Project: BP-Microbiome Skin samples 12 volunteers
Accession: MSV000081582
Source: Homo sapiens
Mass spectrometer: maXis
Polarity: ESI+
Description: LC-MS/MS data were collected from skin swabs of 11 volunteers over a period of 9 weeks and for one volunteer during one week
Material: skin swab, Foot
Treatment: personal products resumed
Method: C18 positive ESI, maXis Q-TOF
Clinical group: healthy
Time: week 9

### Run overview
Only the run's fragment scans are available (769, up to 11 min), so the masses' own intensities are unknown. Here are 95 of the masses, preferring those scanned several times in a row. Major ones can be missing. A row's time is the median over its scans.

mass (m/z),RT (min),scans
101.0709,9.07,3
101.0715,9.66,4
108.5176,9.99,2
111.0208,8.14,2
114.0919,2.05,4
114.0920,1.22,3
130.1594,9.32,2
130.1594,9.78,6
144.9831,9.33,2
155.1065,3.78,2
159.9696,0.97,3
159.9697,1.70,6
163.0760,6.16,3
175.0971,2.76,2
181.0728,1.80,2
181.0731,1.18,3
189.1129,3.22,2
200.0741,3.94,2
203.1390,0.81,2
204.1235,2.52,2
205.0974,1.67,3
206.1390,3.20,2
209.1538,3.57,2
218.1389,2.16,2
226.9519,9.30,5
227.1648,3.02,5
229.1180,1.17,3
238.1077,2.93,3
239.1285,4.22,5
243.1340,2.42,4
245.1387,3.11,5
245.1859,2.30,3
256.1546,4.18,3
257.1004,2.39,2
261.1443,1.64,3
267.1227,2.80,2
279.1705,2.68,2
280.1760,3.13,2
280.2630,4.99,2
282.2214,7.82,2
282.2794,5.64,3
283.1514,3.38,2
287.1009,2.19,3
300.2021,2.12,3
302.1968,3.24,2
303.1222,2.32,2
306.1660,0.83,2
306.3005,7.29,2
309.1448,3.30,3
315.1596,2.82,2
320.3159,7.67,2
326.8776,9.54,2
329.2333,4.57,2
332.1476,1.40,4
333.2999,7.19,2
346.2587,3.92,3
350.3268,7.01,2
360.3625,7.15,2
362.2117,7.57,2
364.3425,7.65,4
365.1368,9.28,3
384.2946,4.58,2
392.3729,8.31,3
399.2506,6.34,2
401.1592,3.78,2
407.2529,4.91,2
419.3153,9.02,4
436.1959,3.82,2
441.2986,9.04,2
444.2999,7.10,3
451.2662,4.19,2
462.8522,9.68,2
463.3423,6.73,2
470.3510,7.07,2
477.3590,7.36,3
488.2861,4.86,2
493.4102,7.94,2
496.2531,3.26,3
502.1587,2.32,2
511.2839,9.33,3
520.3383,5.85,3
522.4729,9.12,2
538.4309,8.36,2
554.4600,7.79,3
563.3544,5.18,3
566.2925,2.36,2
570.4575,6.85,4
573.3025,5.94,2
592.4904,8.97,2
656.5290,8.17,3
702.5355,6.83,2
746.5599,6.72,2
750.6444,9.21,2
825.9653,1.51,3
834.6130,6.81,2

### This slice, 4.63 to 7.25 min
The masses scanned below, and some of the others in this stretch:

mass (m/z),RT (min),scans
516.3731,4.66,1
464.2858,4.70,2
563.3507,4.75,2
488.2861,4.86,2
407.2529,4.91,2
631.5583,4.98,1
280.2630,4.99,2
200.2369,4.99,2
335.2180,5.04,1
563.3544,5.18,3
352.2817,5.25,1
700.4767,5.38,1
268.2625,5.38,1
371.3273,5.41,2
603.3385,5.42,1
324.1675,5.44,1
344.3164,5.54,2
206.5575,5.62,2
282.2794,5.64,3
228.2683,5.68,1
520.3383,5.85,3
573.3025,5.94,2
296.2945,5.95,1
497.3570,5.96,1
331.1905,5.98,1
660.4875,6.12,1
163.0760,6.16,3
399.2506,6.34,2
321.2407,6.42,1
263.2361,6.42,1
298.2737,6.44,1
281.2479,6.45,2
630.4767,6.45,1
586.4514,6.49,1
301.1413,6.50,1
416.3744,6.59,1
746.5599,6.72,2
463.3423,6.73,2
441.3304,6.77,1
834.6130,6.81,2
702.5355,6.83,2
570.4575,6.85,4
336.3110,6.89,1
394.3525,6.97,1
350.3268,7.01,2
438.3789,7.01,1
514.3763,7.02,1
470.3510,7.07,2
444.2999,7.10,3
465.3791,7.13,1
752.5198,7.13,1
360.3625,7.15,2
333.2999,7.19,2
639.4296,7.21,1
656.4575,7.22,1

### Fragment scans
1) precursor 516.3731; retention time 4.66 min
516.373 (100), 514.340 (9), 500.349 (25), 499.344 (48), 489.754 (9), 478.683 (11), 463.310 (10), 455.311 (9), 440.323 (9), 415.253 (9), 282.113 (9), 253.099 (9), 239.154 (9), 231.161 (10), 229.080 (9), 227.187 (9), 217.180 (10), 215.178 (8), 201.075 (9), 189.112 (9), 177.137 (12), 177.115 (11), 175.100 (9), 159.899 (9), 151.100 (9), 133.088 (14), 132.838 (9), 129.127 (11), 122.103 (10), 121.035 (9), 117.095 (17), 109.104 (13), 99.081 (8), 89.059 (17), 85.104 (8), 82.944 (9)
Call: Precursor loses NH3 to 499.344. Small ions: 89.059 C4H9O2+. Often a marker: 89.059 (polyethylene glycol unit); isomers are possible. No confident formula. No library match.

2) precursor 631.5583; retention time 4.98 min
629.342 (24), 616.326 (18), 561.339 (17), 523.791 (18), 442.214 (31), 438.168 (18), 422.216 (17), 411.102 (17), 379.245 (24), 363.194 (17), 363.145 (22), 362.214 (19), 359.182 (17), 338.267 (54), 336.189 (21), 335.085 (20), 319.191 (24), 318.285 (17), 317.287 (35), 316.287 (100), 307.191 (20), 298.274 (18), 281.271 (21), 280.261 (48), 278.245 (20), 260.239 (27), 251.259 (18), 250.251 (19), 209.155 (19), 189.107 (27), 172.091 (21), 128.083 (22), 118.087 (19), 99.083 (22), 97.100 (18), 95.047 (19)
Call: Small ions: 118.087 C5H12NO2+, 97.100 C7H13+. No confident formula. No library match.

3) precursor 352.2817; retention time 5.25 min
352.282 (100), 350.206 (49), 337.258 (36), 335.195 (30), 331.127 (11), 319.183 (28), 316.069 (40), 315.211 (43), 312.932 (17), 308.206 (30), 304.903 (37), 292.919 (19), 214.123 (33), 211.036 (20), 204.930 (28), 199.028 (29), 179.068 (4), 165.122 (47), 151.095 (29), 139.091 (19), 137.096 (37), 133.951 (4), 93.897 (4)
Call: Ion formula probably C21H38NO3+. This scan alone may not settle the call. Much of the strong signal is not assigned to this ion.

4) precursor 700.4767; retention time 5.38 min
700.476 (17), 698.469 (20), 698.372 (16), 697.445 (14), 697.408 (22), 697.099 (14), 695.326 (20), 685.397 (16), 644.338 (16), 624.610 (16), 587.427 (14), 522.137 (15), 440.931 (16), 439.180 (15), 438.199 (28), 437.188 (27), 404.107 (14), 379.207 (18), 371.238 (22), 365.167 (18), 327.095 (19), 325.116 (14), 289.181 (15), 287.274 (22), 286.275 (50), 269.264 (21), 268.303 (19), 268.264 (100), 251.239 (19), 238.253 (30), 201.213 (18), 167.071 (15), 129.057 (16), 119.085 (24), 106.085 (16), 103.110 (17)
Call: Small ions: 106.085 C4H12NO2+, 103.110 C6H15O+. No confident formula. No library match.

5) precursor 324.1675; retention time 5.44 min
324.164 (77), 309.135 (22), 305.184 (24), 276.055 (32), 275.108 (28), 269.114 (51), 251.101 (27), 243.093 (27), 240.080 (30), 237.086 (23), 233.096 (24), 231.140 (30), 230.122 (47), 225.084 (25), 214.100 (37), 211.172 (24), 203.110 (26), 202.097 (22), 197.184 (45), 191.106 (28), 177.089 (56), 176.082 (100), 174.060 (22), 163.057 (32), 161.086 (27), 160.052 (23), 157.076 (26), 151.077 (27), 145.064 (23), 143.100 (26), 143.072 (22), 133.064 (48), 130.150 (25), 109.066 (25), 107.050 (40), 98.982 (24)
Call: Ion formula probably C21H23O3+. What was isolated is the M+1 isotope of that ion.

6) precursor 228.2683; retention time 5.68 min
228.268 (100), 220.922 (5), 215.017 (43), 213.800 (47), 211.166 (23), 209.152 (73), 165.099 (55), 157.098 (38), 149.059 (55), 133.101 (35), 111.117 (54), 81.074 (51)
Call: No confident formula. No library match.

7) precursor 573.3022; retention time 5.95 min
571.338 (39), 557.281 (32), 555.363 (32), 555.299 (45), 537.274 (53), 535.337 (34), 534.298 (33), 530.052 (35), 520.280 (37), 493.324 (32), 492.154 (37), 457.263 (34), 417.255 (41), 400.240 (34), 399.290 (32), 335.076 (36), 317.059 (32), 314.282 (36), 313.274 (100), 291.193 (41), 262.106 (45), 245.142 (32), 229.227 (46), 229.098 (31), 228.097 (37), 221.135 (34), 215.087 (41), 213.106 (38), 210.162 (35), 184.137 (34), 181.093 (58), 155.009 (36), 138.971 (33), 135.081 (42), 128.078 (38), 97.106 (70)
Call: Ion formula probably C25H50O12P+. The call may need more than this one scan.

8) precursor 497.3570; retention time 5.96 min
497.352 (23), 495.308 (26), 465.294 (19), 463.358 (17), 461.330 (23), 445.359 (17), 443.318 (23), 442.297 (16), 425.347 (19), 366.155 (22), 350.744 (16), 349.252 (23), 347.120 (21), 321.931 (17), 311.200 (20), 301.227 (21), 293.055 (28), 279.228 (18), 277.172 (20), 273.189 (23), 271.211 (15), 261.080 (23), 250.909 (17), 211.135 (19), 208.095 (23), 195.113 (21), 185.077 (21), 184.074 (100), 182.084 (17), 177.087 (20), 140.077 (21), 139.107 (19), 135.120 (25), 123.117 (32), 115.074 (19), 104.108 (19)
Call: Small ions: 123.117 C9H15+, 104.108 C5H14NO+. Often a marker: 104.108 (choline); isomers are possible. No confident formula. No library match.

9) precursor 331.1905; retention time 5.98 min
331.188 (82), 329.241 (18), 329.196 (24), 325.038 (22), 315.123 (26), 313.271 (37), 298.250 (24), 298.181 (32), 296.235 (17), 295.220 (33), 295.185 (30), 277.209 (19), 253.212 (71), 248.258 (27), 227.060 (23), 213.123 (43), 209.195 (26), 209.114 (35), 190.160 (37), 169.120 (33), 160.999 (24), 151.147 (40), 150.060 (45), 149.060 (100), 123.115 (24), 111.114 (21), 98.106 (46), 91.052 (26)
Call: Ion formula probably C20H27O4+. Much of the strong signal is not assigned to this ion.

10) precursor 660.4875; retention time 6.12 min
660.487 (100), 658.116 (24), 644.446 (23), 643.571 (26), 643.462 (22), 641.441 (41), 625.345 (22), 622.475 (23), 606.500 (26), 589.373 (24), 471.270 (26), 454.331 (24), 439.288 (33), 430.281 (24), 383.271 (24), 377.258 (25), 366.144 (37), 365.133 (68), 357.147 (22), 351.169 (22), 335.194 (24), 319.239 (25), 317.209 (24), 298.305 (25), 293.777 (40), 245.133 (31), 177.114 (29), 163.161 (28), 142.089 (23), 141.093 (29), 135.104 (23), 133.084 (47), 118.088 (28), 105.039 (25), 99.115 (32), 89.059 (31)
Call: Ion formula probably C32H70NO12+. The call may need more than this one scan. Much of the strong signal is not assigned to this ion.

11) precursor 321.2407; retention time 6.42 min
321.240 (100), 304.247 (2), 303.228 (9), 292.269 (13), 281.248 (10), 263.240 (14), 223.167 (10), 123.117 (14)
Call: Ion formula probably C18H34NaO3+. This ion alone may not settle the call. Confidence 0.80.
Assigned peaks:
123.117 C9H15+
281.248 C18H33O2+
303.228 C18H32NaO2+
321.240 C18H34NaO3+ precursor

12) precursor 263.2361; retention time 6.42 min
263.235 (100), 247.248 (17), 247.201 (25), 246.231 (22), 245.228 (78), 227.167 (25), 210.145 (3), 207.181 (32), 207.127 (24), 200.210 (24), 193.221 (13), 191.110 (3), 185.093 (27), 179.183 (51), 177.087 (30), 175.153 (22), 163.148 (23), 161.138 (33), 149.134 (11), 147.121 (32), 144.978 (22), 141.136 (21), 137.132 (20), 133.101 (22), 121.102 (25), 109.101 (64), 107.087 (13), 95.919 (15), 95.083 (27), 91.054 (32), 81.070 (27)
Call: The ion is C18H31O+.

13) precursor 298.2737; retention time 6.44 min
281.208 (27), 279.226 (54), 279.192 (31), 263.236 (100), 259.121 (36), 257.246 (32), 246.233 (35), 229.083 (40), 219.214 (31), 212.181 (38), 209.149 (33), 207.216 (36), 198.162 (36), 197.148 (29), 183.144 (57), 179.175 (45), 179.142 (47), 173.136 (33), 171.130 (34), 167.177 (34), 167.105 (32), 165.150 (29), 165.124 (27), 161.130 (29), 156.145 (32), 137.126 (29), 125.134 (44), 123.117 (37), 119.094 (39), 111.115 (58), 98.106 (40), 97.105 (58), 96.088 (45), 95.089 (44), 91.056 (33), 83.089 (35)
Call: Ion formula probably C18H36NO2+. Much of the strong signal is not assigned to this ion.

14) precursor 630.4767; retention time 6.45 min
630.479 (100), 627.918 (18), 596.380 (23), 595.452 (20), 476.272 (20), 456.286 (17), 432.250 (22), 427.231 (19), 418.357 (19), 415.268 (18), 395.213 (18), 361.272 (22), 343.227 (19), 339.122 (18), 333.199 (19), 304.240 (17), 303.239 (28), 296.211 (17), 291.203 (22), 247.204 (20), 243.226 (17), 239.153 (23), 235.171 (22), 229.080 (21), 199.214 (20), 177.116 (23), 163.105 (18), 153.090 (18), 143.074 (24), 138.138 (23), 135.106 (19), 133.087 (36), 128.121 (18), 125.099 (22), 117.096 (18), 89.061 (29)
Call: Ion formula probably C31H68NO11+. The call may need more than this one scan.

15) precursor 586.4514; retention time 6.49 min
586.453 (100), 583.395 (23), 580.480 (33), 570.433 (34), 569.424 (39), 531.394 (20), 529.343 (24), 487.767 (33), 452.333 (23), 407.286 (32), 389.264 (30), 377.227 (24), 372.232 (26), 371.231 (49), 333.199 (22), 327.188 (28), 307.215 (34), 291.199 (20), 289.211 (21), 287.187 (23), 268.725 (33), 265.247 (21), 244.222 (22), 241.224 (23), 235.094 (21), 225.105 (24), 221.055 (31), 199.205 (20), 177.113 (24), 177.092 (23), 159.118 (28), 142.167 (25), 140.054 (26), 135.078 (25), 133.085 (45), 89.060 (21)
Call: Ion formula probably C29H64NO10+. The call may need more than this one scan.

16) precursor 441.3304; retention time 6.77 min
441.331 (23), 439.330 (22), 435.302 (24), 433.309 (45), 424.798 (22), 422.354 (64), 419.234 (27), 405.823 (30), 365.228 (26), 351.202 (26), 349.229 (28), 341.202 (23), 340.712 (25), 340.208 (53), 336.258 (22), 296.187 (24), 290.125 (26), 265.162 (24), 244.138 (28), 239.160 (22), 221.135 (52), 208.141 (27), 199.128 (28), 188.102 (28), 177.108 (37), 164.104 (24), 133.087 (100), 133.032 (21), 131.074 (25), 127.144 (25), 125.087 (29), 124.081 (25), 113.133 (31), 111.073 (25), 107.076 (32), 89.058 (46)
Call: Small ions: 113.133 C8H17+, 89.058 C4H9O2+. Often a marker: 89.058 (polyethylene glycol unit); isomers are possible. No confident formula. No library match.

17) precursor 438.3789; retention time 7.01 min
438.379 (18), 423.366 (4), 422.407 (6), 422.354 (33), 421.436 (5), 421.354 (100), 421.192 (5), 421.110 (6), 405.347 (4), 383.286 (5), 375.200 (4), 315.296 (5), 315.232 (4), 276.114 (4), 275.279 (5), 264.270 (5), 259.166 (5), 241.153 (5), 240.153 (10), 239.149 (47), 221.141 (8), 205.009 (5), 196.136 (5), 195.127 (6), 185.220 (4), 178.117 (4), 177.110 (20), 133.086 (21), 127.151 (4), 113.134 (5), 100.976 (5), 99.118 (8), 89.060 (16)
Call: Ion C23H52NO6+, likely [M+NH4]+ of C23H48O6; structure open. Confidence 0.93.
Chance of each structure for C23H48O6 [M+NH4]+:
2-[2-[2-[2-(2-tridecoxyethoxy)ethoxy]ethoxy]ethoxy]ethanol, CCCCCCCCCCCCCOCCOCCOCCOCCOCCO: 37%
CCCCCCCCCCC(C)COCCOCCOCCOCCOCCO (in silico): 3%
none of these: 60%
Assigned peaks:
99.118 C7H15+
239.149 C10H23O6+
421.354 C23H49O6+
438.379 C23H52NO6+ precursor

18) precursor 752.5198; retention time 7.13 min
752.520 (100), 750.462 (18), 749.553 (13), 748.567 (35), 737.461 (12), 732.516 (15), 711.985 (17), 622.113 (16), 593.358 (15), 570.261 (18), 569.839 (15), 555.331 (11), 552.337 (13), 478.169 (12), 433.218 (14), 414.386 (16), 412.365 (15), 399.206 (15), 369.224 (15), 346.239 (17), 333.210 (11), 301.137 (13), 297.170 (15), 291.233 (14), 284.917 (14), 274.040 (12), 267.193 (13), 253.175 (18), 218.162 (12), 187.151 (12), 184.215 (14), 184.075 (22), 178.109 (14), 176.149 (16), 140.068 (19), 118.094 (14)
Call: Lipid: PC 34:5 (C42H74NO8P, [M+H]+).
Assigned peaks:
267.193 C16H27O3+
291.233 C19H31O2+
297.170 C16H25O5+
346.239 C21H32NO3+
399.206 C24H32O3P+
593.358 C33H54O7P+
752.520 C42H75NO8P+ precursor

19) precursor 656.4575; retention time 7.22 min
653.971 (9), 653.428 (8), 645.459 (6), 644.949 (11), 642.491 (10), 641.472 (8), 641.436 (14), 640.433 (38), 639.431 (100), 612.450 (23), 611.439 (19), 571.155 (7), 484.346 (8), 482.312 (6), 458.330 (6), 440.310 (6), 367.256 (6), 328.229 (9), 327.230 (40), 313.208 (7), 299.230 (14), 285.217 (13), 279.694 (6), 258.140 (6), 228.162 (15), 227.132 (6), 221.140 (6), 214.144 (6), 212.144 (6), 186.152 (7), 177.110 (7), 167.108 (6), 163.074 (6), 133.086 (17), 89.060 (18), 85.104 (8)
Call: Ion formula probably C32H66NO12+. The call may need more than this one scan. Confidence 0.53.
Chance of each structure for C32H62O12 [M+NH4]+:
CCCCCCCC(=O)OCCOCCOCCOCCOCCOCCOCCOCCOCCOC(=O)CCCCC: 19%
CCCCCC(=O)OCCOCCOCCOCCOCCOCCOCCOCCOCCOC(=O)C(CC)CCCC: 8%
none of these: 73%
Assigned peaks:
89.060 C4H9O2+
133.086 C6H13O3+
163.074 C10H11O2+
212.144 C15H18N+
214.144 C11H20NO3+
221.140 C10H21O5+
327.230 C22H31O2+
328.229 C21H30NO2+
484.346 C23H50NO9+
611.439 C31H63O11+
639.431 C32H63O12+

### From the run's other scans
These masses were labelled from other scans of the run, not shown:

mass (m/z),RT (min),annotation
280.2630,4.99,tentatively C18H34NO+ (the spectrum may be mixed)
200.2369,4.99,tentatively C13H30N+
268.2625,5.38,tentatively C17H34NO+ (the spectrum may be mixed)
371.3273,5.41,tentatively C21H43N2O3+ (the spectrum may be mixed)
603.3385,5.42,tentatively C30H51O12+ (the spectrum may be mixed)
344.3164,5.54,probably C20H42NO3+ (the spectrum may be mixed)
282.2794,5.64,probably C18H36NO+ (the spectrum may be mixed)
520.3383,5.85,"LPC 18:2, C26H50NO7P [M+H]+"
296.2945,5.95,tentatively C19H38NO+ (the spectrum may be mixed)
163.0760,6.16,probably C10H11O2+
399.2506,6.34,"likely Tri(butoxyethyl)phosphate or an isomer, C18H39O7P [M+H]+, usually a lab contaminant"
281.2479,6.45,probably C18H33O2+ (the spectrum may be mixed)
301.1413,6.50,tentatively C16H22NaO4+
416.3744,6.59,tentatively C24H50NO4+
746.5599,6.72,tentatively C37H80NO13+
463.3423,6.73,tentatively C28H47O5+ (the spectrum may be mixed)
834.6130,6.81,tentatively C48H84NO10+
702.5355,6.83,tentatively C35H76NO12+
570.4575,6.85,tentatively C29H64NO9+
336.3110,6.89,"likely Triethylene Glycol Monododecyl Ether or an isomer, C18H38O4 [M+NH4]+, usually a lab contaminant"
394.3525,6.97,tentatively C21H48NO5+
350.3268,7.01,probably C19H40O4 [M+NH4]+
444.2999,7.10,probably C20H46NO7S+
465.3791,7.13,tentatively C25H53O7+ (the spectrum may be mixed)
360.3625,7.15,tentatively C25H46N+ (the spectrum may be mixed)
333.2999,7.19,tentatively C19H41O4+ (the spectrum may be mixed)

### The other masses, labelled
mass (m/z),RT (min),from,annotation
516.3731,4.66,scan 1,unknown
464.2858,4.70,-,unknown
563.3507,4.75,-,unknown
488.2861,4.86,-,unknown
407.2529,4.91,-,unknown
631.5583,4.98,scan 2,unknown
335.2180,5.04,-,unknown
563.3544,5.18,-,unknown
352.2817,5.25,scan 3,tentatively C21H38NO3+ (the spectrum may be mixed)
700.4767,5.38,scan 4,unknown
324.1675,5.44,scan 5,perhaps an isotope peak of C21H23O3+
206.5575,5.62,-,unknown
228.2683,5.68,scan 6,unknown
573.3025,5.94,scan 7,tentatively C25H50O12P+
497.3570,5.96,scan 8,unknown
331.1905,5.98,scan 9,tentatively C20H27O4+ (the spectrum may be mixed)
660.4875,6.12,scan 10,tentatively C32H70NO12+ (the spectrum may be mixed)
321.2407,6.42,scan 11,tentatively C18H34NaO3+
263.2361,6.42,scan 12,probably C18H31O+
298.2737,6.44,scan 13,tentatively C18H36NO2+ (the spectrum may be mixed)
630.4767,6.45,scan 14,"tentatively C31H68NO11+, in a PEG-type series, so probably a contaminant"
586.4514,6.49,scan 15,"tentatively C29H64NO10+, in a PEG-type series, so probably a contaminant"
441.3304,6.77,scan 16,unknown
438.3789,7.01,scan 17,probably C23H48O6 [M+NH4]+
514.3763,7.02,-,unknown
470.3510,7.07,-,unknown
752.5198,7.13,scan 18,"PC 34:5, C42H74NO8P [M+H]+"
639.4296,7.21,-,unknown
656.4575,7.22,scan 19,tentatively C32H66NO12+